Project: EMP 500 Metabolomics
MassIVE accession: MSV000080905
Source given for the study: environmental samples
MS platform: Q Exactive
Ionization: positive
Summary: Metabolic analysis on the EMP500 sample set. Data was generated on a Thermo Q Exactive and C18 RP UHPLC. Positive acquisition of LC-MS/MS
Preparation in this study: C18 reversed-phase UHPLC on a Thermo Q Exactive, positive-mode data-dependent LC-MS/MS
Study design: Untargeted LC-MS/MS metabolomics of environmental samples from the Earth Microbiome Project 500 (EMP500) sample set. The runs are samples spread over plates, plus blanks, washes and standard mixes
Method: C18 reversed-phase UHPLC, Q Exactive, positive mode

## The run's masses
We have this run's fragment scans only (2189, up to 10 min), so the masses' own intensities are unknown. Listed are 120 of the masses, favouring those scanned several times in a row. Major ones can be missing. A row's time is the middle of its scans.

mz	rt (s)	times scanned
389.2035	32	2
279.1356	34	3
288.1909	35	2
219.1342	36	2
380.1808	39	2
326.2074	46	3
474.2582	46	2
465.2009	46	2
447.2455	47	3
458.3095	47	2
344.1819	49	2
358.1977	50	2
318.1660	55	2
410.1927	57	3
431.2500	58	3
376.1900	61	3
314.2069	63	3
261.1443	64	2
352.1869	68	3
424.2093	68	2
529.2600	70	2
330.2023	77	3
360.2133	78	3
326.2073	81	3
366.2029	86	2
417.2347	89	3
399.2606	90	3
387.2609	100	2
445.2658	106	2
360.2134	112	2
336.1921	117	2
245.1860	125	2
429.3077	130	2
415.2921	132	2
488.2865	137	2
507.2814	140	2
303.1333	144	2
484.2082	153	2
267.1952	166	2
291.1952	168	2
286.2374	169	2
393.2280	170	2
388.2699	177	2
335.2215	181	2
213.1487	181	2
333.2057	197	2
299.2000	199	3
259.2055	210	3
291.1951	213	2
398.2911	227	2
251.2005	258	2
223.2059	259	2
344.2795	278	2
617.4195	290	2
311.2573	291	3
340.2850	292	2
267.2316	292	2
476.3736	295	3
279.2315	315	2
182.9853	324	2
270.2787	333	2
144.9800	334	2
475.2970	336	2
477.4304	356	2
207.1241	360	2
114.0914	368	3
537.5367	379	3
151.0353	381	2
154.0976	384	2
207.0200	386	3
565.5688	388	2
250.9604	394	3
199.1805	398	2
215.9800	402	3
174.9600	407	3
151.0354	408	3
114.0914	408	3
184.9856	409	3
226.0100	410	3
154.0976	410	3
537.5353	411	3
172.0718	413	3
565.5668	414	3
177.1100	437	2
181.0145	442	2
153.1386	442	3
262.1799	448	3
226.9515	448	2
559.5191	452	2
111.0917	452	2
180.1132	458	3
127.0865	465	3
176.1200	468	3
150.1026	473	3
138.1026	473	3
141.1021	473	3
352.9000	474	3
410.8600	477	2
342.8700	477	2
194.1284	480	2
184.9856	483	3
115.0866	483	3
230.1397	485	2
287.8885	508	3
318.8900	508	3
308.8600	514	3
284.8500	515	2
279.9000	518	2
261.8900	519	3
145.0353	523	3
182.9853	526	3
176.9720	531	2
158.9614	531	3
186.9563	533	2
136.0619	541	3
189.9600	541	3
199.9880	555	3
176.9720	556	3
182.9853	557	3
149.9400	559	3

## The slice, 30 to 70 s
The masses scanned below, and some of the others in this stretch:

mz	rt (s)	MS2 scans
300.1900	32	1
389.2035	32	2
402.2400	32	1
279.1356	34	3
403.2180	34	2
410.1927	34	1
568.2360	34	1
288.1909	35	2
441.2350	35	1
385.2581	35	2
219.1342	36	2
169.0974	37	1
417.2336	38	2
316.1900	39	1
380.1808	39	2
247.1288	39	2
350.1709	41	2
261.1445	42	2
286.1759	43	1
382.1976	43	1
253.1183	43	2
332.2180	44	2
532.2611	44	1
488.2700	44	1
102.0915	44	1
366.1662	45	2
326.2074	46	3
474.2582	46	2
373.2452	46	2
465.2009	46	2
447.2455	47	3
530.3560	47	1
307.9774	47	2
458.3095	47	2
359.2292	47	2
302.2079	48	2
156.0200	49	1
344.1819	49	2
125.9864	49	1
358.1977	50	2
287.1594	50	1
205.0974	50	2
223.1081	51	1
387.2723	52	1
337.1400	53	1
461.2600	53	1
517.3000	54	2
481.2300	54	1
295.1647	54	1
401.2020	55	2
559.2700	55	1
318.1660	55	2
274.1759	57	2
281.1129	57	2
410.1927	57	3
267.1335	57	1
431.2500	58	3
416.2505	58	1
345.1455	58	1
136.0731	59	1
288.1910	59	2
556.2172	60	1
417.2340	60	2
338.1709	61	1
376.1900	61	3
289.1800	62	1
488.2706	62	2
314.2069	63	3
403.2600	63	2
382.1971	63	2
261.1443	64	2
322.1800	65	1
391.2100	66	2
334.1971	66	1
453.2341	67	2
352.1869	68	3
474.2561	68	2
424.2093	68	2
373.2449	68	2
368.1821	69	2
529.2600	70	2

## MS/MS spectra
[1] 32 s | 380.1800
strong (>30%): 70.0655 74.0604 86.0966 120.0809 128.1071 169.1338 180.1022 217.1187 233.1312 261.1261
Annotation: C18H26N3O6+; most likely C18H25N3O6 as [M+H]+. No structure assigned. A better scan would help confirm this.
Possible structures for C18H25N3O6 [M+H]+ (probability):
0.35 Tyr-Pro-Thr, CC(O)C(NC(=O)C1CCCN1C(=O)C(N)Cc1ccc(O)cc1)C(=O)O
0.03 Thr-Pro-Tyr, CC(O)C(N)C(=O)N1CCCC1C(=O)NC(Cc1ccc(O)cc1)C(=O)O
0.62 not listed
Assigned peaks:
70.0655 C4H8N+
74.0604 C3H8NO+
86.0966 C5H12N+
120.0809 C8H10N+
128.1071 C7H14NO+
169.1338 C9H17N2O+
180.1022 C10H14NO2+
217.1187 C9H17N2O4+ (C9H9NO2 lost)
261.1261 C17H15N3+•

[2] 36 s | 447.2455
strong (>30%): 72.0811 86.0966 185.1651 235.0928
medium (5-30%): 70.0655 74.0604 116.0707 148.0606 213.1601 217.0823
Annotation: C19H35N4O8+; most likely C19H34N4O8 as [M+H]+. No structure assigned. Likely class: Polypeptides.
Assigned peaks:
70.0655 C4H8N+
72.0811 C4H10N+
74.0604 C3H8NO+
86.0966 C5H12N+
116.0707 C5H10NO2+
148.0606 C5H10NO4+
185.1651 C10H21N2O+
213.1601 C11H21N2O2+
217.0823 C8H13N2O5+
235.0928 C8H15N2O6+

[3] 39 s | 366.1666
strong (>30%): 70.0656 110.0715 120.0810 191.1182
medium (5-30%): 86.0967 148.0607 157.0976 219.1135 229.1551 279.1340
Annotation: [M+H]+ of C17H23N3O6; a weak lead is Ala-Phe-Glu, CC(N)C(=O)NC(Cc1ccccc1)C(=O)NC(CCC(=O)O)C(=O)O or something close to it.
Possible structures for C17H23N3O6 [M+H]+ (probability):
0.07 Ala-Phe-Glu, CC(N)C(=O)NC(Cc1ccccc1)C(=O)NC(CCC(=O)O)C(=O)O
0.07 Phe-Ala-Glu, CC(NC(=O)C(N)Cc1ccccc1)C(=O)NC(CCC(=O)O)C(=O)O
0.86 not listed
Assigned peaks:
70.0656 C4H8N+
86.0967 C5H12N+
110.0715 C5H8N3+
120.0810 C8H10N+
148.0607 C5H10NO4+
157.0976 C7H13N2O2+
191.1182 C11H15N2O+ (C6H9NO5 lost)
219.1135 C12H15N2O2+ (C5H9NO4 lost)
229.1551 C11H21N2O3+ (C6H3NO3 lost)
279.1340 C14H19N2O4+ (C3H5NO2 lost)

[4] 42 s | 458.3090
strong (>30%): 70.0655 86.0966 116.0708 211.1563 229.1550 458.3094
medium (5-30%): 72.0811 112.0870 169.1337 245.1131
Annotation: Small ions: 116.0708 C5H10NO2+, 86.0966 C5H12N+, 72.0811 C4H10N+, 70.0655 C4H8N+. Often a marker: 86.0966 (leucine or isoleucine immonium), 70.0655 (proline immonium); isomers are possible. No confident formula. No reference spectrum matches.

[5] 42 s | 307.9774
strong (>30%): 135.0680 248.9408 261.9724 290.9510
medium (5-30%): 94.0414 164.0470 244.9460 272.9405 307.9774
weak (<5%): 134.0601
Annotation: Likely metal adduct ion.

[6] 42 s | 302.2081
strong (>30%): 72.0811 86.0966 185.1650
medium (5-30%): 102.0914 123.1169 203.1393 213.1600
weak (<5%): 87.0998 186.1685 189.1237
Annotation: [M+H]+ of C14H27N3O4; a weak lead is Ile-Val-Ala, CCC(C)C(N)C(=O)NC(C(=O)NC(C)C(=O)O)C(C)C or something close to it.
Possible structures for C14H27N3O4 [M+H]+ (probability):
0.24 Ile-Val-Ala, CCC(C)C(N)C(=O)NC(C(=O)NC(C)C(=O)O)C(C)C
0.04 Val-Ile-Ala, CCC(C)C(NC(=O)C(N)C(C)C)C(=O)NC(C)C(=O)O
0.03 Leu-Val-Ala, CC(C)CC(N)C(=O)NC(C(=O)NC(C)C(=O)O)C(C)C
0.69 not listed
Assigned peaks:
72.0811 C4H10N+
86.0966 C5H12N+
102.0914 C5H12NO+
123.1169 C9H15+ (C5H13N3O4 lost)
185.1650 C10H21N2O+ (C4H7NO3 lost)
189.1237 C8H17N2O3+ (C6H11NO lost)
203.1393 C9H19N2O3+ (C5H9NO lost)
213.1600 C11H21N2O2+ (C3H7NO2 lost)

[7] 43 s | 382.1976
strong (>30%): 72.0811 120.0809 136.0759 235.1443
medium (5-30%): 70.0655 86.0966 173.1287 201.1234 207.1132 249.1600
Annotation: [M+H]+ of C18H27N3O6; a weak lead is Tyr-Thr-Val, CC(C)C(NC(=O)C(NC(=O)C(N)Cc1ccc(O)cc1)C(C)O)C(=O)O or something close to it.
Assigned peaks:
70.0655 C4H8N+
72.0811 C4H10N+
86.0966 C5H12N+
120.0809 C8H10N+
136.0759 C8H10NO+
173.1287 C8H17N2O2+
201.1234 C9H17N2O3+ (C9H11NO3 lost)
207.1132 C11H15N2O2+ (C7H13NO4 lost)
235.1443 C13H19N2O2+ (C5H9NO4 lost)
249.1600 C14H21N2O2+ (C4H7NO4 lost)

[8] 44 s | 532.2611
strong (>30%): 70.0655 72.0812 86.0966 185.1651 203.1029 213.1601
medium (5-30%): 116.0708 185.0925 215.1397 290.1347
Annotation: Small ions: 116.0708 C5H10NO2+, 86.0966 C5H12N+, 72.0812 C4H10N+, 70.0655 C4H8N+. Often a marker: 86.0966 (leucine or isoleucine immonium), 70.0655 (proline immonium); isomers are possible. No confident formula. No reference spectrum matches.

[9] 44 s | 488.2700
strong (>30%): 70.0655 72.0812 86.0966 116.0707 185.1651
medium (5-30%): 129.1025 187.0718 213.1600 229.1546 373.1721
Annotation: C21H38N5O8+; most likely C21H37N5O8 as [M+H]+. No structure assigned.
Assigned peaks:
70.0655 C4H8N+
72.0812 C4H10N+
86.0966 C5H12N+
116.0707 C5H10NO2+
129.1025 C6H13N2O+
185.1651 C10H21N2O+
187.0718 C7H11N2O4+
213.1600 C11H21N2O2+
229.1546 C11H21N2O3+
373.1721 C15H25N4O7+ (C6H13NO lost)

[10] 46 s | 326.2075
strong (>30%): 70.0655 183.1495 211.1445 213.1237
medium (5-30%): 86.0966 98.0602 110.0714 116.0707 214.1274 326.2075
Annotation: [M+H]+ of C16H27N3O4; a weak lead is Ile-Pro-Pro, CCC(C)C(N)C(=O)N1CCCC1C(=O)N1CCCC1C(=O)O or something close to it. Likely class: Polypeptides.
Assigned peaks:
70.0655 C4H8N+
86.0966 C5H12N+
98.0602 C5H8NO+
110.0714 C5H8N3+
116.0707 C5H10NO2+
183.1495 C10H19N2O+ (C6H9NO3 lost)
211.1445 C11H19N2O2+ (C5H9NO2 lost)
213.1237 C10H17N2O3+ (C6H11NO lost)
326.2075 precursor

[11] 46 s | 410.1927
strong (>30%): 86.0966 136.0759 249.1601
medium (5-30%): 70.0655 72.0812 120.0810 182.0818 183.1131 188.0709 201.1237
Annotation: C19H28N3O7+; most likely C19H27N3O7 as [M+H]+. No structure assigned. Likely class: Polypeptides.
Possible structures for C19H27N3O7 [M+H]+ (probability):
0.25 Leu-Tyr-Asp, CC(C)CC(N)C(=O)NC(Cc1ccc(O)cc1)C(=O)NC(CC(=O)O)C(=O)O
0.06 Ile-Tyr-Asp, CCC(C)C(N)C(=O)NC(Cc1ccc(O)cc1)C(=O)NC(CC(=O)O)C(=O)O
0.69 not listed
Assigned peaks:
70.0655 C4H8N+
72.0812 C4H10N+
86.0966 C5H12N+
120.0810 C8H10N+
136.0759 C8H10NO+
182.0818 C9H12NO3+
183.1131 C9H15N2O2+
188.0709 C11H10NO2+
201.1237 C9H17N2O3+
249.1601 C14H21N2O2+ (C5H7NO5 lost)

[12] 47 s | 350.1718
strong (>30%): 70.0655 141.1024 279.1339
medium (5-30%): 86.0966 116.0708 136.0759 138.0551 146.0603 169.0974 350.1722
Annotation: Likely Ala-Pro-Tyr, CC(N)C(=O)N1CCCC1C(=O)NC(Cc1ccc(O)cc1)C(=O)O or a close isomer (C17H23N3O5, [M+H]+).
Assigned peaks:
70.0655 C4H8N+
86.0966 C5H12N+
116.0708 C5H10NO2+
136.0759 C8H10NO+
138.0551 C7H8NO2+
141.1024 C7H13N2O+
146.0603 C9H8NO+
169.0974 C8H13N2O2+ (C9H11NO3 lost)
279.1339 C14H19N2O4+ (C3H5NO lost)
350.1722 precursor

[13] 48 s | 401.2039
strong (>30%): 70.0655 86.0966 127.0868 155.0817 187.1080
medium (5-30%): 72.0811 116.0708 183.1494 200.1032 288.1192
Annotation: Best ion formula, uncertain: C17H29N4O7+. This ion alone may not settle the call.
Assigned peaks:
70.0655 C4H8N+
72.0811 C4H10N+
86.0966 C5H12N+
116.0708 C5H10NO2+
127.0868 C6H11N2O+
155.0817 C7H11N2O2+
183.1494 C10H19N2O+
187.1080 C8H15N2O3+
200.1032 C8H14N3O3+
288.1192 C11H18N3O6+ (C6H11NO lost)

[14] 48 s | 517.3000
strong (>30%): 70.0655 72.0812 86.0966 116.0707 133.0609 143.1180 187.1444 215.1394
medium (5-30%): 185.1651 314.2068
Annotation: Small ions: 116.0707 C5H10NO2+, 86.0966 C5H12N+, 72.0812 C4H10N+, 70.0655 C4H8N+. Often a marker: 86.0966 (leucine or isoleucine immonium), 70.0655 (proline immonium); isomers are possible. No confident formula. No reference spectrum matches.

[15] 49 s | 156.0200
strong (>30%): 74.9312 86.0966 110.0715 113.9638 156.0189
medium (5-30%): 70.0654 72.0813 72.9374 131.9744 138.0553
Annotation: No confident formula. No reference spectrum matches.

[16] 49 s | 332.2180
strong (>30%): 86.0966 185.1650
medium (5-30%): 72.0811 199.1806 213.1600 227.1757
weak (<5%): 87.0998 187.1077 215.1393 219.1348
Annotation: C15H30N3O5+; most likely C15H29N3O5 as [M+H]+. No structure assigned. Likely class: Polypeptides.
Possible structures for C15H29N3O5 [M+H]+ (probability):
0.09 Ile-Ile-Ser, CCC(C)C(N)C(=O)NC(C(=O)NC(CO)C(=O)O)C(C)CC
0.08 Ile-Leu-Ser, CCC(C)C(N)C(=O)NC(CC(C)C)C(=O)NC(CO)C(=O)O
0.07 Leu-Ile-Ser, CCC(C)C(NC(=O)C(N)CC(C)C)C(=O)NC(CO)C(=O)O
0.05 Leu-Leu-Ser, CC(C)CC(N)C(=O)NC(CC(C)C)C(=O)NC(CO)C(=O)O
0.71 not listed
Assigned peaks:
72.0811 C4H10N+
86.0966 C5H12N+
185.1650 C10H21N2O+ (C5H9NO4 lost)
199.1806 C11H23N2O+ (C4H7NO4 lost)
213.1600 C11H21N2O2+ (C4H9NO3 lost)
227.1757 C12H23N2O2+ (C3H7NO3 lost)

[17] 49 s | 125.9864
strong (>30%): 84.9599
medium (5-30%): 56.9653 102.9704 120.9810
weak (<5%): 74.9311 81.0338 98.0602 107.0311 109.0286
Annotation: Probably not a sample metabolite as such: calcium adduct ion, CaC3H4NO2+.

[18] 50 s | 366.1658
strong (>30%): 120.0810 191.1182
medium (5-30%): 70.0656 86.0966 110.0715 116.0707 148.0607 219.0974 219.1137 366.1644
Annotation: [M+H]+ of C17H23N3O6; a weak lead is Ala-Phe-Glu, CC(N)C(=O)NC(Cc1ccccc1)C(=O)NC(CCC(=O)O)C(=O)O or something close to it.
Possible structures for C17H23N3O6 [M+H]+ (probability):
0.07 Ala-Phe-Glu, CC(N)C(=O)NC(Cc1ccccc1)C(=O)NC(CCC(=O)O)C(=O)O
0.07 Phe-Ala-Glu, CC(NC(=O)C(N)Cc1ccccc1)C(=O)NC(CCC(=O)O)C(=O)O
0.86 not listed
Assigned peaks:
70.0656 C4H8N+
86.0966 C5H12N+
110.0715 C5H8N3+
116.0707 C5H10NO2+
120.0810 C8H10N+
148.0607 C5H10NO4+
191.1182 C11H15N2O+ (C6H9NO5 lost)
219.0974 C8H15N2O5+ (C9H9NO lost)
219.1137 C12H15N2O2+ (C5H9NO4 lost)
366.1644 precursor

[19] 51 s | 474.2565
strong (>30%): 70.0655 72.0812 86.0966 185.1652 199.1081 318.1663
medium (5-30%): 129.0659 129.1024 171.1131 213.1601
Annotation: Best ion formula, uncertain: C20H36N5O8+. This spectrum alone may not be enough to confirm it.
Assigned peaks:
70.0655 C4H8N+
72.0812 C4H10N+
86.0966 C5H12N+
129.0659 C5H9N2O2+
129.1024 C6H13N2O+
171.1131 C8H15N2O2+
185.1652 C10H21N2O+
199.1081 C9H15N2O3+
213.1601 C11H21N2O2+
318.1663 C13H24N3O6+ (C7H12N2O2 lost)

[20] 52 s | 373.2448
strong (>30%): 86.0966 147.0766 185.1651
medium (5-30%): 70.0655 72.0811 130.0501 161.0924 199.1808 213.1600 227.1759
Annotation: [M+H]+ of C17H32N4O5; a weak lead is Ile-Ile-Gln, CCC(C)C(N)C(=O)NC(C(=O)NC(CCC(N)=O)C(=O)O)C(C)CC or something close to it.
Possible structures for C17H32N4O5 [M+H]+ (probability):
0.16 Ile-Ile-Gln, CCC(C)C(N)C(=O)NC(C(=O)NC(CCC(N)=O)C(=O)O)C(C)CC
0.05 Ile-Leu-Gln, CCC(C)C(N)C(=O)NC(CC(C)C)C(=O)NC(CCC(N)=O)C(=O)O
0.04 Leu-Ile-Gln, CCC(C)C(NC(=O)C(N)CC(C)C)C(=O)NC(CCC(N)=O)C(=O)O
0.04 Leu-Leu-Gln, CC(C)CC(N)C(=O)NC(CC(C)C)C(=O)NC(CCC(N)=O)C(=O)O
0.71 not listed
Assigned peaks:
70.0655 C4H8N+
72.0811 C4H10N+
86.0966 C5H12N+
130.0501 C5H8NO3+
147.0766 C5H11N2O3+
161.0924 C6H13N2O3+
185.1651 C10H21N2O+ (C7H12N2O4 lost)
199.1808 C11H23N2O+ (C6H10N2O4 lost)
213.1600 C11H21N2O2+ (C6H12N2O3 lost)
227.1759 C12H23N2O2+ (C5H10N2O3 lost)

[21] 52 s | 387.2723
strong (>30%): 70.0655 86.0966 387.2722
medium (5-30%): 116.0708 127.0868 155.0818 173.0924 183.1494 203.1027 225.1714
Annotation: C17H35N6O4+; most likely C17H34N6O4 as [M+H]+. No structure assigned. A better scan would help confirm this.
Assigned peaks:
70.0655 C4H8N+
86.0966 C5H12N+
116.0708 C5H10NO2+
127.0868 C6H11N2O+
155.0818 C7H11N2O2+
173.0924 C7H13N2O3+
183.1494 C10H19N2O+
203.1027 C8H15N2O4+ (C9H20N4 lost)
225.1714 C11H21N4O+ (C6H14N2O3 lost)
387.2722 precursor

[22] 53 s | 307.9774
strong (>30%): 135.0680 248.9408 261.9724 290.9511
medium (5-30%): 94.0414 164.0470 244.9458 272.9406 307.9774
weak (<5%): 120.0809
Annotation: Likely metal adduct ion.

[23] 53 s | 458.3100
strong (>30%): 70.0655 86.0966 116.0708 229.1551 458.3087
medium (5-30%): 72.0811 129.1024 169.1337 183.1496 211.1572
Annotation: Small ions: 116.0708 C5H10NO2+, 86.0966 C5H12N+, 72.0811 C4H10N+, 70.0655 C4H8N+. Often a marker: 86.0966 (leucine or isoleucine immonium), 70.0655 (proline immonium); isomers are possible. No confident formula. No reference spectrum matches.

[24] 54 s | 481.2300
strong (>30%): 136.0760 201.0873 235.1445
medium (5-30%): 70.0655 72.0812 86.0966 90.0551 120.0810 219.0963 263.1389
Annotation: C22H33N4O8+; most likely C22H32N4O8 as [M+H]+. No structure assigned.
Possible structures for C22H32N4O8 [M+H]+ (probability):
0.11 CC(NC(=O)C(CCC(=O)O)NC(=O)C(NC(=O)C(N)Cc1ccc(O)cc1)C(C)C)C(=O)O (in silico)
0.05 CC(NC(=O)C(NC(=O)C(N)Cc1ccc(O)cc1)C(C)C)C(=O)NC(CCC(=O)O)C(=O)O
0.84 not listed
Assigned peaks:
70.0655 C4H8N+
72.0812 C4H10N+
86.0966 C5H12N+
90.0551 C3H8NO2+
120.0810 C8H10N+
136.0760 C8H10NO+
201.0873 C8H13N2O4+
235.1445 C13H19N2O2+
263.1389 C14H19N2O3+

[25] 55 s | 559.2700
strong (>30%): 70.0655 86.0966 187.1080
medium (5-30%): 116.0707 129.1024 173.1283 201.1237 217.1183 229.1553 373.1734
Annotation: Small ions: 116.0707 C5H10NO2+, 86.0966 C5H12N+, 70.0655 C4H8N+. Often a marker: 86.0966 (leucine or isoleucine immonium), 70.0655 (proline immonium); isomers are possible. Tentative formulas, best first: C22H43N2O14+, score 0.09. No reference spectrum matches.

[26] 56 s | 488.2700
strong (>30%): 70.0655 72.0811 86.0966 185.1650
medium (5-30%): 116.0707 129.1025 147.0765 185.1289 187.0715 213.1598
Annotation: C21H38N5O8+; most likely C21H37N5O8 as [M+H]+. No structure assigned.
Assigned peaks:
70.0655 C4H8N+
72.0811 C4H10N+
86.0966 C5H12N+
116.0707 C5H10NO2+
129.1025 C6H13N2O+
147.0765 C5H11N2O3+
185.1289 C9H17N2O2+
185.1650 C10H21N2O+
187.0715 C7H11N2O4+
213.1598 C11H21N2O2+

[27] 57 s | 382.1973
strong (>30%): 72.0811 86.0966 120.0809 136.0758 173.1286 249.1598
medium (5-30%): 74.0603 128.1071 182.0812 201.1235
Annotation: C18H28N3O6+; most likely C18H27N3O6 as [M+H]+. No structure assigned.
Assigned peaks:
72.0811 C4H10N+
74.0603 C3H8NO+
86.0966 C5H12N+
120.0809 C8H10N+
128.1071 C7H14NO+
136.0758 C8H10NO+
173.1286 C8H17N2O2+
182.0812 C9H12NO3+
201.1235 C9H17N2O3+ (C9H11NO3 lost)
249.1598 C14H21N2O2+ (C4H7NO4 lost)

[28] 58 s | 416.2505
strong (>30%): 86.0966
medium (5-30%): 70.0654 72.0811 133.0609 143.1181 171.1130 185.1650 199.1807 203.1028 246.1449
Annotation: C18H34N5O6+; most likely C18H33N5O6 as [M+H]+. No structure assigned.
Assigned peaks:
70.0654 C4H8N+
72.0811 C4H10N+
86.0966 C5H12N+
133.0609 C4H9N2O3+
143.1181 C7H15N2O+
171.1130 C8H15N2O2+
185.1650 C10H21N2O+
199.1807 C11H23N2O+
203.1028 C8H15N2O4+
246.1449 C10H20N3O4+ (C8H14N2O2 lost)

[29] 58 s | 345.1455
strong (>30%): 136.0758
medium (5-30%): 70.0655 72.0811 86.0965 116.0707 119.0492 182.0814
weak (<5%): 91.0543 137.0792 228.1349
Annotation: Formula C18H20N2O5, ion [M+H]+. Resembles Tyr-Tyr (NC(Cc1ccc(O)cc1)C(O)=NC(Cc1ccc(O)cc1)C(=O)O) but not peak for peak; possibly an isomer.
Assigned peaks:
86.0965 C5H12N+
91.0543 C7H7+
116.0707 C5H10NO2+
119.0492 C8H7O+
136.0758 C8H10NO+
182.0814 C9H12NO3+ (C9H9NO2 lost)

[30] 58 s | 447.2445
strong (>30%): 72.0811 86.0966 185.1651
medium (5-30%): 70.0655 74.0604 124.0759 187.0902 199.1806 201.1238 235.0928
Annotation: C19H35N4O8+; most likely C19H34N4O8 as [M+H]+. No structure assigned.
Assigned peaks:
70.0655 C4H8N+
72.0811 C4H10N+
74.0604 C3H8NO+
86.0966 C5H12N+
124.0759 C7H10NO+
185.1651 C10H21N2O+
199.1806 C11H23N2O+
201.1238 C9H17N2O3+
235.0928 C8H15N2O6+

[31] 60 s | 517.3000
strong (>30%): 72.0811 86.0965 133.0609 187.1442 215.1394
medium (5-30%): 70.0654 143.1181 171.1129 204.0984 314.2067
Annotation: Small ions: 86.0965 C5H12N+, 72.0811 C4H10N+, 70.0654 C4H8N+. Often a marker: 86.0965 (leucine or isoleucine immonium), 70.0654 (proline immonium); isomers are possible. No confident formula. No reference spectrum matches.

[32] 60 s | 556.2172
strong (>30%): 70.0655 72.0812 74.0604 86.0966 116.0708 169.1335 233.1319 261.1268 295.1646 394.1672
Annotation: Precursor loses C6H10O5 to 394.1672. Small ions: 116.0708 C5H10NO2+, 86.0966 C5H12N+, 74.0604 C3H8NO+, 72.0812 C4H10N+, 70.0655 C4H8N+. Often a marker: 86.0966 (leucine or isoleucine immonium), 70.0655 (proline immonium); isomers are possible. No confident formula. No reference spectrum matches.

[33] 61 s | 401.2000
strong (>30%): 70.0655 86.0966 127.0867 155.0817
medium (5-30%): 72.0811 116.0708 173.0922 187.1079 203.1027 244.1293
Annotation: Small ions: 116.0708 C5H10NO2+, 86.0966 C5H12N+, 72.0811 C4H10N+, 70.0655 C4H8N+. Often a marker: 86.0966 (leucine or isoleucine immonium), 70.0655 (proline immonium); isomers are possible. No confident formula. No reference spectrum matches.

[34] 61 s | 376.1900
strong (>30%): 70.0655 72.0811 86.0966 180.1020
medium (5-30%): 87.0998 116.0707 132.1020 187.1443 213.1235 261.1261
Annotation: C16H30N3O5S+; most likely C16H29N3O5S as [M+H]+. No structure assigned.
Assigned peaks:
70.0655 C4H8N+
72.0811 C4H10N+
86.0966 C5H12N+
116.0707 C5H10NO2+
132.1020 C6H14NO2+
180.1020 C10H14NO2+ (C6H16N2O3S lost)
187.1443 C9H19N2O2+ (C7H11NO3S lost)
213.1235 C10H17N2O3+ (C6H13NO2S lost)
261.1261 C11H21N2O3S+ (C5H9NO2 lost)

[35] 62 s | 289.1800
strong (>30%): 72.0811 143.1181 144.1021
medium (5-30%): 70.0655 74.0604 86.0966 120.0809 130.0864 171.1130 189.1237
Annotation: Small ions: 86.0966 C5H12N+, 74.0604 C3H8NO+, 72.0811 C4H10N+, 70.0655 C4H8N+. Often a marker: 86.0966 (leucine or isoleucine immonium); isomers are possible. No confident formula. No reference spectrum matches.

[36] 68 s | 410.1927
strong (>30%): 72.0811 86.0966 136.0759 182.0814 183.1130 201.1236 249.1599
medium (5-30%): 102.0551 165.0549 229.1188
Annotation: Likely Glu-Val-Tyr, CC(C)C(NC(=O)C(N)CCC(=O)O)C(=O)NC(Cc1ccc(O)cc1)C(=O)O or a close isomer (C19H27N3O7, [M+H]+). Likely class: Polypeptides.
Assigned peaks:
72.0811 C4H10N+
86.0966 C5H12N+
102.0551 C4H8NO2+
136.0759 C8H10NO+
165.0549 C9H9O3+
182.0814 C9H12NO3+
183.1130 C9H15N2O2+
201.1236 C9H17N2O3+
229.1188 C10H17N2O4+ (C9H11NO3 lost)
249.1599 C14H21N2O2+ (C5H7NO5 lost)

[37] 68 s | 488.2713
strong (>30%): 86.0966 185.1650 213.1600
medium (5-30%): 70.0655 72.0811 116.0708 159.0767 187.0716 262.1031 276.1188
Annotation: C21H38N5O8+; most likely C21H37N5O8 as [M+H]+. No structure assigned.
Assigned peaks:
70.0655 C4H8N+
72.0811 C4H10N+
86.0966 C5H12N+
116.0708 C5H10NO2+
159.0767 C6H11N2O3+
185.1650 C10H21N2O+
187.0716 C7H11N2O4+
213.1600 C11H21N2O2+
262.1031 C9H16N3O6+
276.1188 C10H18N3O6+

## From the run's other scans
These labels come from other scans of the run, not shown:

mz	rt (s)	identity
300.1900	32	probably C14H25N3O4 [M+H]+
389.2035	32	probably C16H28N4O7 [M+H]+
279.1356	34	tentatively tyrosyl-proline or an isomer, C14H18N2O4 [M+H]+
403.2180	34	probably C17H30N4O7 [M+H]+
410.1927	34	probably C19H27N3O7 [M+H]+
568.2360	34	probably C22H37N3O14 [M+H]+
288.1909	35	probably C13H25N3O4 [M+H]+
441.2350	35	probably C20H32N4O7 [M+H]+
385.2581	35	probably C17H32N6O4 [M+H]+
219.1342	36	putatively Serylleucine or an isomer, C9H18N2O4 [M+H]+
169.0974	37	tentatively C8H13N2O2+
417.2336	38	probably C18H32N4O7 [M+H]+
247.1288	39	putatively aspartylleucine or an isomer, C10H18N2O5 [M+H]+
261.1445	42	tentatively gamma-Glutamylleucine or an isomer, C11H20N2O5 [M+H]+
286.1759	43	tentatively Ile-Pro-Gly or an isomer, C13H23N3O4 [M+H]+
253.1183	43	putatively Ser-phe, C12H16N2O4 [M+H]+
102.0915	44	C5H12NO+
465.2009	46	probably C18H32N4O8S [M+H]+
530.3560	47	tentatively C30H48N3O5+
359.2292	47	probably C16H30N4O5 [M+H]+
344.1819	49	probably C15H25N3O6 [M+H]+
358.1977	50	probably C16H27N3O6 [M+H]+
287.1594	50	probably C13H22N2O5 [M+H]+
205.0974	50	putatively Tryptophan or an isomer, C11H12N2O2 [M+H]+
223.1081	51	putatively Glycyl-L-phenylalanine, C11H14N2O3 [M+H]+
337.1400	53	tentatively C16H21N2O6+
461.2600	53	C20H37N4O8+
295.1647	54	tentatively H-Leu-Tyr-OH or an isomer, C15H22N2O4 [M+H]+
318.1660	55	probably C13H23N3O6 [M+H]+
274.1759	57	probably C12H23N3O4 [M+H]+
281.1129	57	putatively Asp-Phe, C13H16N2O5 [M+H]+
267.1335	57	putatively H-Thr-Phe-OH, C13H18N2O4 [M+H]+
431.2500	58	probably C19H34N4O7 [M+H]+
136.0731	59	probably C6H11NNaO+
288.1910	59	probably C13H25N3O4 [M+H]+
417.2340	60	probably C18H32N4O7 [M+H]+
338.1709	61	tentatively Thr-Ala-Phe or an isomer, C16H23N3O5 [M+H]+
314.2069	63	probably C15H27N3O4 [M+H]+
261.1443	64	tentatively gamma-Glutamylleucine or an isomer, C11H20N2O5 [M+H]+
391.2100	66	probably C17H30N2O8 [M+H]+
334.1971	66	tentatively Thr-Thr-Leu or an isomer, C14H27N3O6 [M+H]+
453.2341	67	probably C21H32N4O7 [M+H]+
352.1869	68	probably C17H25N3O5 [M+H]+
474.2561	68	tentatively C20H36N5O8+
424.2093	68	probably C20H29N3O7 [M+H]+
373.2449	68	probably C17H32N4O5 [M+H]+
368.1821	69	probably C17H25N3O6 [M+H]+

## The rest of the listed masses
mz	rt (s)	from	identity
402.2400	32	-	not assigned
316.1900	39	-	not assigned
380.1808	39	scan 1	probably C18H25N3O6 [M+H]+
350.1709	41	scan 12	likely Ala-Pro-Tyr or an isomer, C17H23N3O5 [M+H]+
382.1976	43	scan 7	tentatively Tyr-Thr-Val or an isomer, C18H27N3O6 [M+H]+
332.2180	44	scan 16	probably C15H29N3O5 [M+H]+
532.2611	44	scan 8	not assigned
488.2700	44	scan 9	probably C21H37N5O8 [M+H]+
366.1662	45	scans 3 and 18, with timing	tentatively Ala-Phe-Glu or an isomer, C17H23N3O6 [M+H]+, though it may just be [M+Na]+ of the molecule that gives 344.1819 (C15H25N3O6)
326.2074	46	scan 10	tentatively Ile-Pro-Pro or an isomer, C16H27N3O4 [M+H]+
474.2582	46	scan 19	tentatively C20H36N5O8+
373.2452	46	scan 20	tentatively Ile-Ile-Gln or an isomer, C17H32N4O5 [M+H]+
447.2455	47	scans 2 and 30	probably C19H34N4O8 [M+H]+
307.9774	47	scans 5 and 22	probably a metal adduct ion
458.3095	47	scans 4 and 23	not assigned
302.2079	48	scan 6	tentatively Ile-Val-Ala or an isomer, C14H27N3O4 [M+H]+
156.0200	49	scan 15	not assigned
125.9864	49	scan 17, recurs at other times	probably a calcium adduct ion (perhaps background, or a peak's tail)
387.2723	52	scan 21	probably C17H34N6O4 [M+H]+
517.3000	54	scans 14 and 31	not assigned
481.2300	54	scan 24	probably C22H32N4O8 [M+H]+
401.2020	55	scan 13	tentatively C17H29N4O7+
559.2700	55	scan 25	not assigned
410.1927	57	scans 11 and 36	likely Glu-Val-Tyr or an isomer, C19H27N3O7 [M+H]+
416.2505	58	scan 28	probably C18H33N5O6 [M+H]+
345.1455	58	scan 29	tentatively Tyr-Tyr or an isomer, C18H20N2O5 [M+H]+
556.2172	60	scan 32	not assigned
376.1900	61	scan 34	probably C16H29N3O5S [M+H]+
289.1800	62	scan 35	not assigned
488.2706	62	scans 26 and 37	probably C21H37N5O8 [M+H]+
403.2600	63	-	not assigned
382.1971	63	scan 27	probably C18H27N3O6 [M+H]+
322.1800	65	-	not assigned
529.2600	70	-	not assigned